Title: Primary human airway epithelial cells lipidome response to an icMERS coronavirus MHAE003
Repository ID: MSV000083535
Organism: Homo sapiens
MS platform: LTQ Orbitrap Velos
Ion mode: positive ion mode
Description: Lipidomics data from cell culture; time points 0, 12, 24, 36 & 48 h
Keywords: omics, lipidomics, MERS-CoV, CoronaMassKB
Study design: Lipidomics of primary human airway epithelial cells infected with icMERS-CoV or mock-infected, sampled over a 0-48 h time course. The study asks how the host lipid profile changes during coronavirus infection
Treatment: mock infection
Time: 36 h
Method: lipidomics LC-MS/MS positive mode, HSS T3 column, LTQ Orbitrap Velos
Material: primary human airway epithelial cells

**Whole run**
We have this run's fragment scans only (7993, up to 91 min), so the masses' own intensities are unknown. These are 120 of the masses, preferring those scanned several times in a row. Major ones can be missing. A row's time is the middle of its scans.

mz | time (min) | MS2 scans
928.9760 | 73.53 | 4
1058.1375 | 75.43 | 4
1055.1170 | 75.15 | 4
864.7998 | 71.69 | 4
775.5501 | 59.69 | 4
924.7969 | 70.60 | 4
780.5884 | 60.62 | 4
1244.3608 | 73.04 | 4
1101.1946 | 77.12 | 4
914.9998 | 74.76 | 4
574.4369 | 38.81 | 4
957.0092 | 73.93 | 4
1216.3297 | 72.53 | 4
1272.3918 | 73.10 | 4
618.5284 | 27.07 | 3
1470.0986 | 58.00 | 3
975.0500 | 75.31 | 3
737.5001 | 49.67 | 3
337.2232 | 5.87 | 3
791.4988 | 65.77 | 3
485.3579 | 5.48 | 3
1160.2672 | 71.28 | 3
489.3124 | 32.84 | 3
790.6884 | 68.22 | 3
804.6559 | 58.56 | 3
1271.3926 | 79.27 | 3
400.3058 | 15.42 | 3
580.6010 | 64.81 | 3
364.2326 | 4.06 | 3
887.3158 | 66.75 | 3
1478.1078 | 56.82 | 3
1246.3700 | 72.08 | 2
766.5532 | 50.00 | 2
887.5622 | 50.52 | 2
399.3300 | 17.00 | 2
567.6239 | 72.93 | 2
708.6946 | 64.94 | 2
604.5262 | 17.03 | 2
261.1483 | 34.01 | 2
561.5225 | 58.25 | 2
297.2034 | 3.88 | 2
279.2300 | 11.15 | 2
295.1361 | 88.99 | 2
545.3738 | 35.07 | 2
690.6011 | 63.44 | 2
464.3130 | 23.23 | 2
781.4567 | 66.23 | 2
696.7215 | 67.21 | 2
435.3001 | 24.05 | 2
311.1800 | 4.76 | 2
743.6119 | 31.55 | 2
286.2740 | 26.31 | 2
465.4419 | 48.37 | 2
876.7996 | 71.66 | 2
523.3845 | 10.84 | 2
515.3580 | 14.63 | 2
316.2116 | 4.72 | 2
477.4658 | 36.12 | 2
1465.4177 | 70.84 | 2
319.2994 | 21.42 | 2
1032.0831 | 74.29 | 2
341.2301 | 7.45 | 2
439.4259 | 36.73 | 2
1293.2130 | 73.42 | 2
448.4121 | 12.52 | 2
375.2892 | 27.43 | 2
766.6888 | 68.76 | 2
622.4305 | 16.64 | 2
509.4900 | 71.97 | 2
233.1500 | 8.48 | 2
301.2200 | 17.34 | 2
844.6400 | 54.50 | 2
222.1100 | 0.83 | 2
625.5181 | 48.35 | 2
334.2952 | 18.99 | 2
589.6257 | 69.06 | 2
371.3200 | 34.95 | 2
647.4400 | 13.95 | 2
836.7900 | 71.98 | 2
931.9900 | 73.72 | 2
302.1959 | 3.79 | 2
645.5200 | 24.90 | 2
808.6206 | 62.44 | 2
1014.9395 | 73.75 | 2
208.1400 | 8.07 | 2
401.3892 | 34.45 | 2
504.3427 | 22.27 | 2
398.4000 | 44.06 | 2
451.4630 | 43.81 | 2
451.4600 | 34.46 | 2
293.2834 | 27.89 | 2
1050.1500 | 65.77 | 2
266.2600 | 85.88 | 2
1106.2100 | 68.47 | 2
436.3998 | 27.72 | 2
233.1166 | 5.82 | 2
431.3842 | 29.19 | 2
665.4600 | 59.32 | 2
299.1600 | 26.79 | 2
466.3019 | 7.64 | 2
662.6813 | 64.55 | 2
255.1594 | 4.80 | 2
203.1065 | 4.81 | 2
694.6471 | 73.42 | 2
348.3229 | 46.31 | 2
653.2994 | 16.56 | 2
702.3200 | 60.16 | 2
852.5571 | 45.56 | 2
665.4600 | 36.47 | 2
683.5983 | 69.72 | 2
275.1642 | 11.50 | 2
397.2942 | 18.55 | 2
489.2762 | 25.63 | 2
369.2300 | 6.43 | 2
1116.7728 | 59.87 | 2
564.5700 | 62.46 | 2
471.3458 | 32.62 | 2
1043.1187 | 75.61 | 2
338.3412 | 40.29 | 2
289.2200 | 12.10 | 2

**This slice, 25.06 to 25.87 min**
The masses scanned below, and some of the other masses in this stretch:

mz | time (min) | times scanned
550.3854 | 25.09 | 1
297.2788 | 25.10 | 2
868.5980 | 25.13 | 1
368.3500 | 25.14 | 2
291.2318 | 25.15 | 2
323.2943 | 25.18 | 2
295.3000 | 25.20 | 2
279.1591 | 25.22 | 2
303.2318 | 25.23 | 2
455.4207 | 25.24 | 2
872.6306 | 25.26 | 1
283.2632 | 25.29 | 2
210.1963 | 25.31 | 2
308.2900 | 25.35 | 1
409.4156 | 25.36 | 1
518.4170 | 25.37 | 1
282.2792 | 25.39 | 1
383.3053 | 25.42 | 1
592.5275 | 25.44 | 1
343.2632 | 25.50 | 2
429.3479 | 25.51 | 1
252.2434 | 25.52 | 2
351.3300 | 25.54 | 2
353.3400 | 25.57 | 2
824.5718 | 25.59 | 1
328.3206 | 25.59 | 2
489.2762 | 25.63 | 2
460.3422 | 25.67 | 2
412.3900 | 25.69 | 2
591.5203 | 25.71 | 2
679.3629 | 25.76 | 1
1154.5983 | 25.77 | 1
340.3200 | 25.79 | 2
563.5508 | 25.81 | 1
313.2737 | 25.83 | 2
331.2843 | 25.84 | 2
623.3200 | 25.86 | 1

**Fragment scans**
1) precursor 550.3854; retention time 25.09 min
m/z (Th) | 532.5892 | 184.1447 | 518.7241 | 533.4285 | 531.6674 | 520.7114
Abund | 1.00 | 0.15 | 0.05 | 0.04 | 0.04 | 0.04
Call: Tentative composition C28H57NO7P+. Much of the strong signal is not assigned to this ion.

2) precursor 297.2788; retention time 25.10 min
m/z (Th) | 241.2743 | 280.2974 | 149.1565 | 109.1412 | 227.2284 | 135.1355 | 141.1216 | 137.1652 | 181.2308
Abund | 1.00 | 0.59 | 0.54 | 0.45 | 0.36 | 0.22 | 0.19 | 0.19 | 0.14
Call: Composition C19H37O2+; not identified further. This scan alone may not settle the call. Much of the strong signal is not assigned to this ion.

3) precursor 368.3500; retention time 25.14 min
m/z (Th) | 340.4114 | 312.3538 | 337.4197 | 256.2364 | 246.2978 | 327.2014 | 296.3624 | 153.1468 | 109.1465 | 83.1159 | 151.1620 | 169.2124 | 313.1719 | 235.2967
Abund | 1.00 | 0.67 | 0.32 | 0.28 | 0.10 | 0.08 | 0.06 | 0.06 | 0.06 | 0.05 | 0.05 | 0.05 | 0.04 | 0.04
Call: Tentative composition C23H46NO2+. This scan alone may not settle the call. Much of the strong signal is not assigned to this ion.

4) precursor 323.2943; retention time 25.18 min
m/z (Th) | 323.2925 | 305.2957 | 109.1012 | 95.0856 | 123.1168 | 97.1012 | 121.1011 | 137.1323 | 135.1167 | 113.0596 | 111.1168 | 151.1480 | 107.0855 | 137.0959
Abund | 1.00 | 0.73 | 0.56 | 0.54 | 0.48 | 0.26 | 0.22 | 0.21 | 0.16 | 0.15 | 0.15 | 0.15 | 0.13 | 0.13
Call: Tentative composition C21H39O2+. This scan alone may not settle the call.

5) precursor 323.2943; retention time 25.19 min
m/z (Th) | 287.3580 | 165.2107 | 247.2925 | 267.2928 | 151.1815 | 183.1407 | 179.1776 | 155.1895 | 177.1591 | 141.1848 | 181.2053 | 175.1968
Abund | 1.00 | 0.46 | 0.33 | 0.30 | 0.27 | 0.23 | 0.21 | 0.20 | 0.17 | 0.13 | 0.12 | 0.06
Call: Tentative composition C21H39O2+. This scan alone may not settle the call. Much of the strong signal is not assigned to this ion.

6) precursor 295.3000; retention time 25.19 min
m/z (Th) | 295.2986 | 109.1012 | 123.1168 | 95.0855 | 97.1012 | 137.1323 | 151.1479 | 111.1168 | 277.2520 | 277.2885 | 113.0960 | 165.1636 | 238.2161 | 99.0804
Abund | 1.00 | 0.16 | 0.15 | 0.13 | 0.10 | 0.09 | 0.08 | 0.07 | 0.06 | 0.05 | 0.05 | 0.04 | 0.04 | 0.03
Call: Peaks explained: 123.1168 C9H15+, 109.1012 C8H13+, 95.0855 C7H11+. Tentative composition C20H39O+.

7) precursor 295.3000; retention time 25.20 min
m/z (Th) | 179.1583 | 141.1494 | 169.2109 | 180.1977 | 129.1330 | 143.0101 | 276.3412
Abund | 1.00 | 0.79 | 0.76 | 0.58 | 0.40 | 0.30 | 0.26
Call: Tentative composition C20H39O+. This scan alone may not settle the call. Much of the strong signal is not assigned to this ion.

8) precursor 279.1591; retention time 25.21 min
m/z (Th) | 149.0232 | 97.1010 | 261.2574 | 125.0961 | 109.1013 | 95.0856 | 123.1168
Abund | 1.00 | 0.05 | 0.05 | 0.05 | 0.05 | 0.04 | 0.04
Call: C16H23O4+; most likely C16H22O4 as [M+H]+. No structure assigned. Class: Benzene and substituted derivatives.

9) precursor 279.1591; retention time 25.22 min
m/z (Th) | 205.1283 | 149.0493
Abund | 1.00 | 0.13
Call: Composition C16H23O4+; not identified further. This scan alone may not settle the call. Much of the strong signal is not assigned to this ion.

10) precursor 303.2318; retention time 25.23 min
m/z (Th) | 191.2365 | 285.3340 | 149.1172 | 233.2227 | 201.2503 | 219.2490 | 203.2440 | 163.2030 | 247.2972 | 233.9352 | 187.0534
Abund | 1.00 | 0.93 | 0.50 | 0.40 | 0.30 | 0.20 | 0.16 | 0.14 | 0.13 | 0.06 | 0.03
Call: Composition C20H31O2+; not identified further. This scan alone may not settle the call. Much of the strong signal is not assigned to this ion.

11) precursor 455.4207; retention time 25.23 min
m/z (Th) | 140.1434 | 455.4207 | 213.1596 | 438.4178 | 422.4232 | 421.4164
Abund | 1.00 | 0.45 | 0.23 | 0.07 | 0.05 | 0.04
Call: By mass alone: 140.1434 C9H18N+. Candidate ion formulas, none certain: C27H55N2O3+ 0.23. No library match.

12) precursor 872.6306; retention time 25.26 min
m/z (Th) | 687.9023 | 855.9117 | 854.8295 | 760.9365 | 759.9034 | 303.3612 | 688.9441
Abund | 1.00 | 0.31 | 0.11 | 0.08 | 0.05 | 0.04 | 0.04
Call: Tentative composition C44H90NO15+. This scan alone may not settle the call. Much of the strong signal is not assigned to this ion.

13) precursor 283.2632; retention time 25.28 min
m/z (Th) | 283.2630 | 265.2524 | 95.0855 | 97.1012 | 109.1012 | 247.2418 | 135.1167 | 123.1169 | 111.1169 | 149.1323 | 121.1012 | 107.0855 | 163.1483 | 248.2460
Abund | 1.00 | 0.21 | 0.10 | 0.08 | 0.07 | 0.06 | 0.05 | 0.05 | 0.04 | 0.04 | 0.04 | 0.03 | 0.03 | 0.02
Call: C18H35O2+; most likely C18H34O2 as [M+H]+. No structure assigned.

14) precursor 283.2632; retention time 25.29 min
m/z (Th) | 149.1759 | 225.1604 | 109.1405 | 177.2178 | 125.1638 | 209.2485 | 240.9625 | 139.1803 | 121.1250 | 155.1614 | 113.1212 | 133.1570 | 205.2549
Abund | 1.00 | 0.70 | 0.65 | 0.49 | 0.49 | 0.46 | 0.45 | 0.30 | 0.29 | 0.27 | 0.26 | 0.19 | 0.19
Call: Composition C18H35O2+; not identified further. This scan alone may not settle the call. Much of the strong signal is not assigned to this ion.

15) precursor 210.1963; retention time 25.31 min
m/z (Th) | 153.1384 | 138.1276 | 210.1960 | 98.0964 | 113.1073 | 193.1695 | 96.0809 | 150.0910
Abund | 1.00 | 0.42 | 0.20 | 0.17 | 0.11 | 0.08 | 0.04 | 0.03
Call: C12H24N3+; most likely C12H23N3 as [M+H]+. No structure assigned.

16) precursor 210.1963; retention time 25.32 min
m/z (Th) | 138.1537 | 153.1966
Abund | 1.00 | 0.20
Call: Composition C12H24N3+; not identified further. This scan alone may not settle the call. Much of the strong signal is not assigned to this ion.

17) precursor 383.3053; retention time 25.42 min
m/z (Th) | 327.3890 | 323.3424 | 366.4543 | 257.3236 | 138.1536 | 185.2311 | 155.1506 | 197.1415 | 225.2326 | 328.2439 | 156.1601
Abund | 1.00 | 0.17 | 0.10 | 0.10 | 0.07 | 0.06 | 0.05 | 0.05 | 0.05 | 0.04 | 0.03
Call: Tentative composition C25H39N2O+. Much of the strong signal is not assigned to this ion.

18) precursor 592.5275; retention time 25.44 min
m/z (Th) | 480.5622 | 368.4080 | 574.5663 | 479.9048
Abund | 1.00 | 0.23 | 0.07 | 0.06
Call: Reads as inorganic or metal-containing ion. This scan alone may not settle the call.

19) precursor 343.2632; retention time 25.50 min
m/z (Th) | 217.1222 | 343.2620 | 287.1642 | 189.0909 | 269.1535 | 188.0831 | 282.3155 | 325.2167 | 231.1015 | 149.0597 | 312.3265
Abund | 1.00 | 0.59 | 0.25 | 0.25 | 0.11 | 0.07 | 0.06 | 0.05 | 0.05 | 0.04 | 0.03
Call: Candidate ion formulas, none certain: C23H35O2+ 0.31. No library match.

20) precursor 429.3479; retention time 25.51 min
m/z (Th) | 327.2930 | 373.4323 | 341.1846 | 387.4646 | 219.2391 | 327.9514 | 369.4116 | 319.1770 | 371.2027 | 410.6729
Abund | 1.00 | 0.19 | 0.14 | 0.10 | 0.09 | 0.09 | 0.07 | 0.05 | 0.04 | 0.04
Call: Tentative composition C27H45N2O2+. This scan alone may not settle the call.

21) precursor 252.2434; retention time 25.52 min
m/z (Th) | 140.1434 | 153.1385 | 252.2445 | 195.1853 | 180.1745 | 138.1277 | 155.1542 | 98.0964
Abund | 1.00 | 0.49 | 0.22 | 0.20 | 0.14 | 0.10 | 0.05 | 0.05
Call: C15H30N3+; most likely C15H29N3 as [M+H]+. No structure assigned.

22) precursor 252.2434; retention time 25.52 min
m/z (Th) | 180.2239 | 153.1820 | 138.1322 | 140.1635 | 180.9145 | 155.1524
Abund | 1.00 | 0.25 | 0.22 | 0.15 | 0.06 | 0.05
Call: Composition C15H30N3+; not identified further. This scan alone may not settle the call. Much of the strong signal is not assigned to this ion.

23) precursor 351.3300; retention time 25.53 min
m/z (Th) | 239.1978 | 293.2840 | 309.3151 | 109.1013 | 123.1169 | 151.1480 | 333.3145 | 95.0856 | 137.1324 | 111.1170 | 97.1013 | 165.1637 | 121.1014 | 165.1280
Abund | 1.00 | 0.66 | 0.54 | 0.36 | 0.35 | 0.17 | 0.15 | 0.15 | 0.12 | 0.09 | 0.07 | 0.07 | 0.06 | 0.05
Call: By mass alone: 151.1480 C11H19+, 137.1324 C10H17+, 123.1169 C9H15+, 109.1013 C8H13+, 95.0856 C7H11+. No confident formula. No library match.

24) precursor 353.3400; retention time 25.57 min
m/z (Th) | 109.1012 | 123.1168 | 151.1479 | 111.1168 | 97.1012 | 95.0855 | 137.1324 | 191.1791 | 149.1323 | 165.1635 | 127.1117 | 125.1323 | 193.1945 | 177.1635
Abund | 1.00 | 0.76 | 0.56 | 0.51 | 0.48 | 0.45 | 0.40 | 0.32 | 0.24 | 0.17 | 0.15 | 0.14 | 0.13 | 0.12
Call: C23H45O2+; most likely C23H44O2 as [M+H]+. No structure assigned.

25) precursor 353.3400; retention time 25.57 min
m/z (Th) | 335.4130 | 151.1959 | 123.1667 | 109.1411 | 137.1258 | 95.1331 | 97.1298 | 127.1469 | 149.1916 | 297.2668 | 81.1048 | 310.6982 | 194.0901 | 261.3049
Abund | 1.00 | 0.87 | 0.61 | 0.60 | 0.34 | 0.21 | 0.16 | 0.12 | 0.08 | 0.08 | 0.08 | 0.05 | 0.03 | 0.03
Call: Composition C23H45O2+; not identified further. This scan alone may not settle the call. Much of the strong signal is not assigned to this ion.

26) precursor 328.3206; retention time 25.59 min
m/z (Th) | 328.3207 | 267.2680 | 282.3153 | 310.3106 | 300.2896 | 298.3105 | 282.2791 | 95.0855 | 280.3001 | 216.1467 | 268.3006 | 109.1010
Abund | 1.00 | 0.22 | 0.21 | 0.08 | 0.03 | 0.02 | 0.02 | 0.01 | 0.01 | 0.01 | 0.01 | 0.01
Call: C20H42NO2+; most likely C20H41NO2 as [M+H]+. No structure assigned.
Ranked candidates for C20H41NO2 [M+H]+:
14% NAE 18:0, CCCCCCCCCCCCCCCCCC(=O)NCCO
86% not listed

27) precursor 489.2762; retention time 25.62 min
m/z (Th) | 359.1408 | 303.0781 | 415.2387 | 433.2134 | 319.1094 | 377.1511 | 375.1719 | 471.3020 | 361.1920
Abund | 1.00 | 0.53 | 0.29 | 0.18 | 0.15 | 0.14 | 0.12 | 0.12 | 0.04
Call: Neutral losses: C4H8 to 433.2134. Candidate ion formulas, none certain: C28H42O5P+ 0.17. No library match.

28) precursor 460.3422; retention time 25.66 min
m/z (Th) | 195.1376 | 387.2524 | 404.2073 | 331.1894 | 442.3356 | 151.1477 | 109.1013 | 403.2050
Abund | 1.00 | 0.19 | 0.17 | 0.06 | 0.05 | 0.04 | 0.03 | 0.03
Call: Composition C28H46NO4+; not identified further.
Ranked candidates for C28H42O4 [M+NH4]+:
21% CC(C)(C)c1cc(OOc2cc(C(C)(C)C)c(O)c(C(C)(C)C)c2)cc(C(C)(C)C)c1O
79% not listed

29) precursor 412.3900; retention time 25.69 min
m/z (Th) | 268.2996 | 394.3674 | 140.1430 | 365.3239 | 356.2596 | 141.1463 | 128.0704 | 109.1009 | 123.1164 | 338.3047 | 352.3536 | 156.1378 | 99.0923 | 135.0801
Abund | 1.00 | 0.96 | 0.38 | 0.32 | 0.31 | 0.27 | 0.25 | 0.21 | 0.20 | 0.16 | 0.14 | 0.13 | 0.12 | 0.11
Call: By mass alone: 140.1430 C9H18N+, 123.1164 C9H15+, 109.1009 C8H13+, 99.0923 C5H11N2+. No confident formula. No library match.

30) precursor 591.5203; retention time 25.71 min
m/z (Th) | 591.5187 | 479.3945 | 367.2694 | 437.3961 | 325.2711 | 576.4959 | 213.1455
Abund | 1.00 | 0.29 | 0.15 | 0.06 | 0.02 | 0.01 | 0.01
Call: Reads as inorganic or metal-containing ion. This scan alone may not settle the call.

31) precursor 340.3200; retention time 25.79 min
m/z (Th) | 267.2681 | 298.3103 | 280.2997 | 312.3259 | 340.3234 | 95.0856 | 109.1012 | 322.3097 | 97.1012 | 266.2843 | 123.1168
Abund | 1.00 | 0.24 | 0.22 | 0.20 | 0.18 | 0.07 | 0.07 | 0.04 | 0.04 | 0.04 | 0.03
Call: Fragments: 312.3259 C20H42NO+, 298.3103 C19H40NO+, 280.2997 C19H38N+, 267.2681 C18H35O+. C21H42NO2+; most likely C21H41NO2 as [M+H]+. No structure assigned.

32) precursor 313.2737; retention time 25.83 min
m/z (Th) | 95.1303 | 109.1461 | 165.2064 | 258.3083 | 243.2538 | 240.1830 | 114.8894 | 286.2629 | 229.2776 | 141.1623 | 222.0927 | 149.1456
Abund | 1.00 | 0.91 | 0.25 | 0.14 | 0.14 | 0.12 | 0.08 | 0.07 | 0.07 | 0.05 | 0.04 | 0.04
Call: Composition C19H37O3+; not identified further. This scan alone may not settle the call. Much of the strong signal is not assigned to this ion.

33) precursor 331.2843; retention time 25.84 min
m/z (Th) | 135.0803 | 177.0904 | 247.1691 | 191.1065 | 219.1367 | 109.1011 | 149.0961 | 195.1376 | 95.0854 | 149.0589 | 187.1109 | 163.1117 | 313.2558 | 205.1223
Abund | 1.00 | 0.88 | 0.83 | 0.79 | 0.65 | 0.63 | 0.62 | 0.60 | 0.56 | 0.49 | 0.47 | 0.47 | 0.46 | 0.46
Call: C19H39O4+; most likely C19H38O4 as [M+H]+. No structure assigned.

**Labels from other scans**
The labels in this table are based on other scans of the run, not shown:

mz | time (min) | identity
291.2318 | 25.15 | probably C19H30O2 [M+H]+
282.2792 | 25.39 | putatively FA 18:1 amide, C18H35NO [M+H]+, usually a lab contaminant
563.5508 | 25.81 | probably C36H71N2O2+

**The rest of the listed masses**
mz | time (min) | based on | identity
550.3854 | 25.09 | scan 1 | tentatively C28H57NO7P+ (the spectrum may be mixed)
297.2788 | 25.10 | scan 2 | probably C19H37O2+ (the spectrum may be mixed)
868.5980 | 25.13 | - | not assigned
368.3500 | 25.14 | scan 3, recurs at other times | tentatively C23H46NO2+ (the spectrum may be mixed) (perhaps background, or a peak's tail)
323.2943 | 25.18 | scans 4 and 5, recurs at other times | tentatively C21H39O2+ (perhaps background, or a peak's tail)
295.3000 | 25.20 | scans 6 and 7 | tentatively C20H39O+
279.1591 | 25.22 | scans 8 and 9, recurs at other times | probably C16H22O4 [M+H]+ (perhaps background, or a peak's tail)
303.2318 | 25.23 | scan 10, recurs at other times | probably C20H31O2+ (the spectrum may be mixed) (perhaps background, or a peak's tail)
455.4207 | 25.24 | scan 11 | not assigned
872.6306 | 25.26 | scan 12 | tentatively C44H90NO15+ (the spectrum may be mixed)
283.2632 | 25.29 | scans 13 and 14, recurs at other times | probably C18H34O2 [M+H]+ (perhaps background, or a peak's tail)
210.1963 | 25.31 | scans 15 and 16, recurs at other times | probably C12H23N3 [M+H]+ (perhaps background, or a peak's tail)
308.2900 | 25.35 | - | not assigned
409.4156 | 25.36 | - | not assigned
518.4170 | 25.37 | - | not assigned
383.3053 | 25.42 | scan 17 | tentatively C25H39N2O+ (the spectrum may be mixed)
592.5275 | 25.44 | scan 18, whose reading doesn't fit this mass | not assigned
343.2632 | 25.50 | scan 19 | not assigned
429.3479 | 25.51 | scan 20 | tentatively C27H45N2O2+
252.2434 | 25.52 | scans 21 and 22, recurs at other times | probably C15H29N3 [M+H]+ (perhaps background, or a peak's tail)
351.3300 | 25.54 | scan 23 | not assigned
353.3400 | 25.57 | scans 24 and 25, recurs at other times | probably C23H44O2 [M+H]+ (perhaps background, or a peak's tail)
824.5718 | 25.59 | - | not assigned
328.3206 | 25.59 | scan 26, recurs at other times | probably C20H41NO2 [M+H]+ (perhaps background, or a peak's tail)
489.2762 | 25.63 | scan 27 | not assigned
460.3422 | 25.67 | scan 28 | C28H46NO4+
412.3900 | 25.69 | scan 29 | not assigned
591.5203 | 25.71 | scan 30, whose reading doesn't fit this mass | not assigned
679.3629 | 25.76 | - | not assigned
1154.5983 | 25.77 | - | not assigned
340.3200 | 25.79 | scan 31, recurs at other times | probably C21H41NO2 [M+H]+ (perhaps background, or a peak's tail)
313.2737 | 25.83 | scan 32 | probably C19H37O3+ (the spectrum may be mixed)
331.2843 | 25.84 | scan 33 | probably C19H38O4 [M+H]+
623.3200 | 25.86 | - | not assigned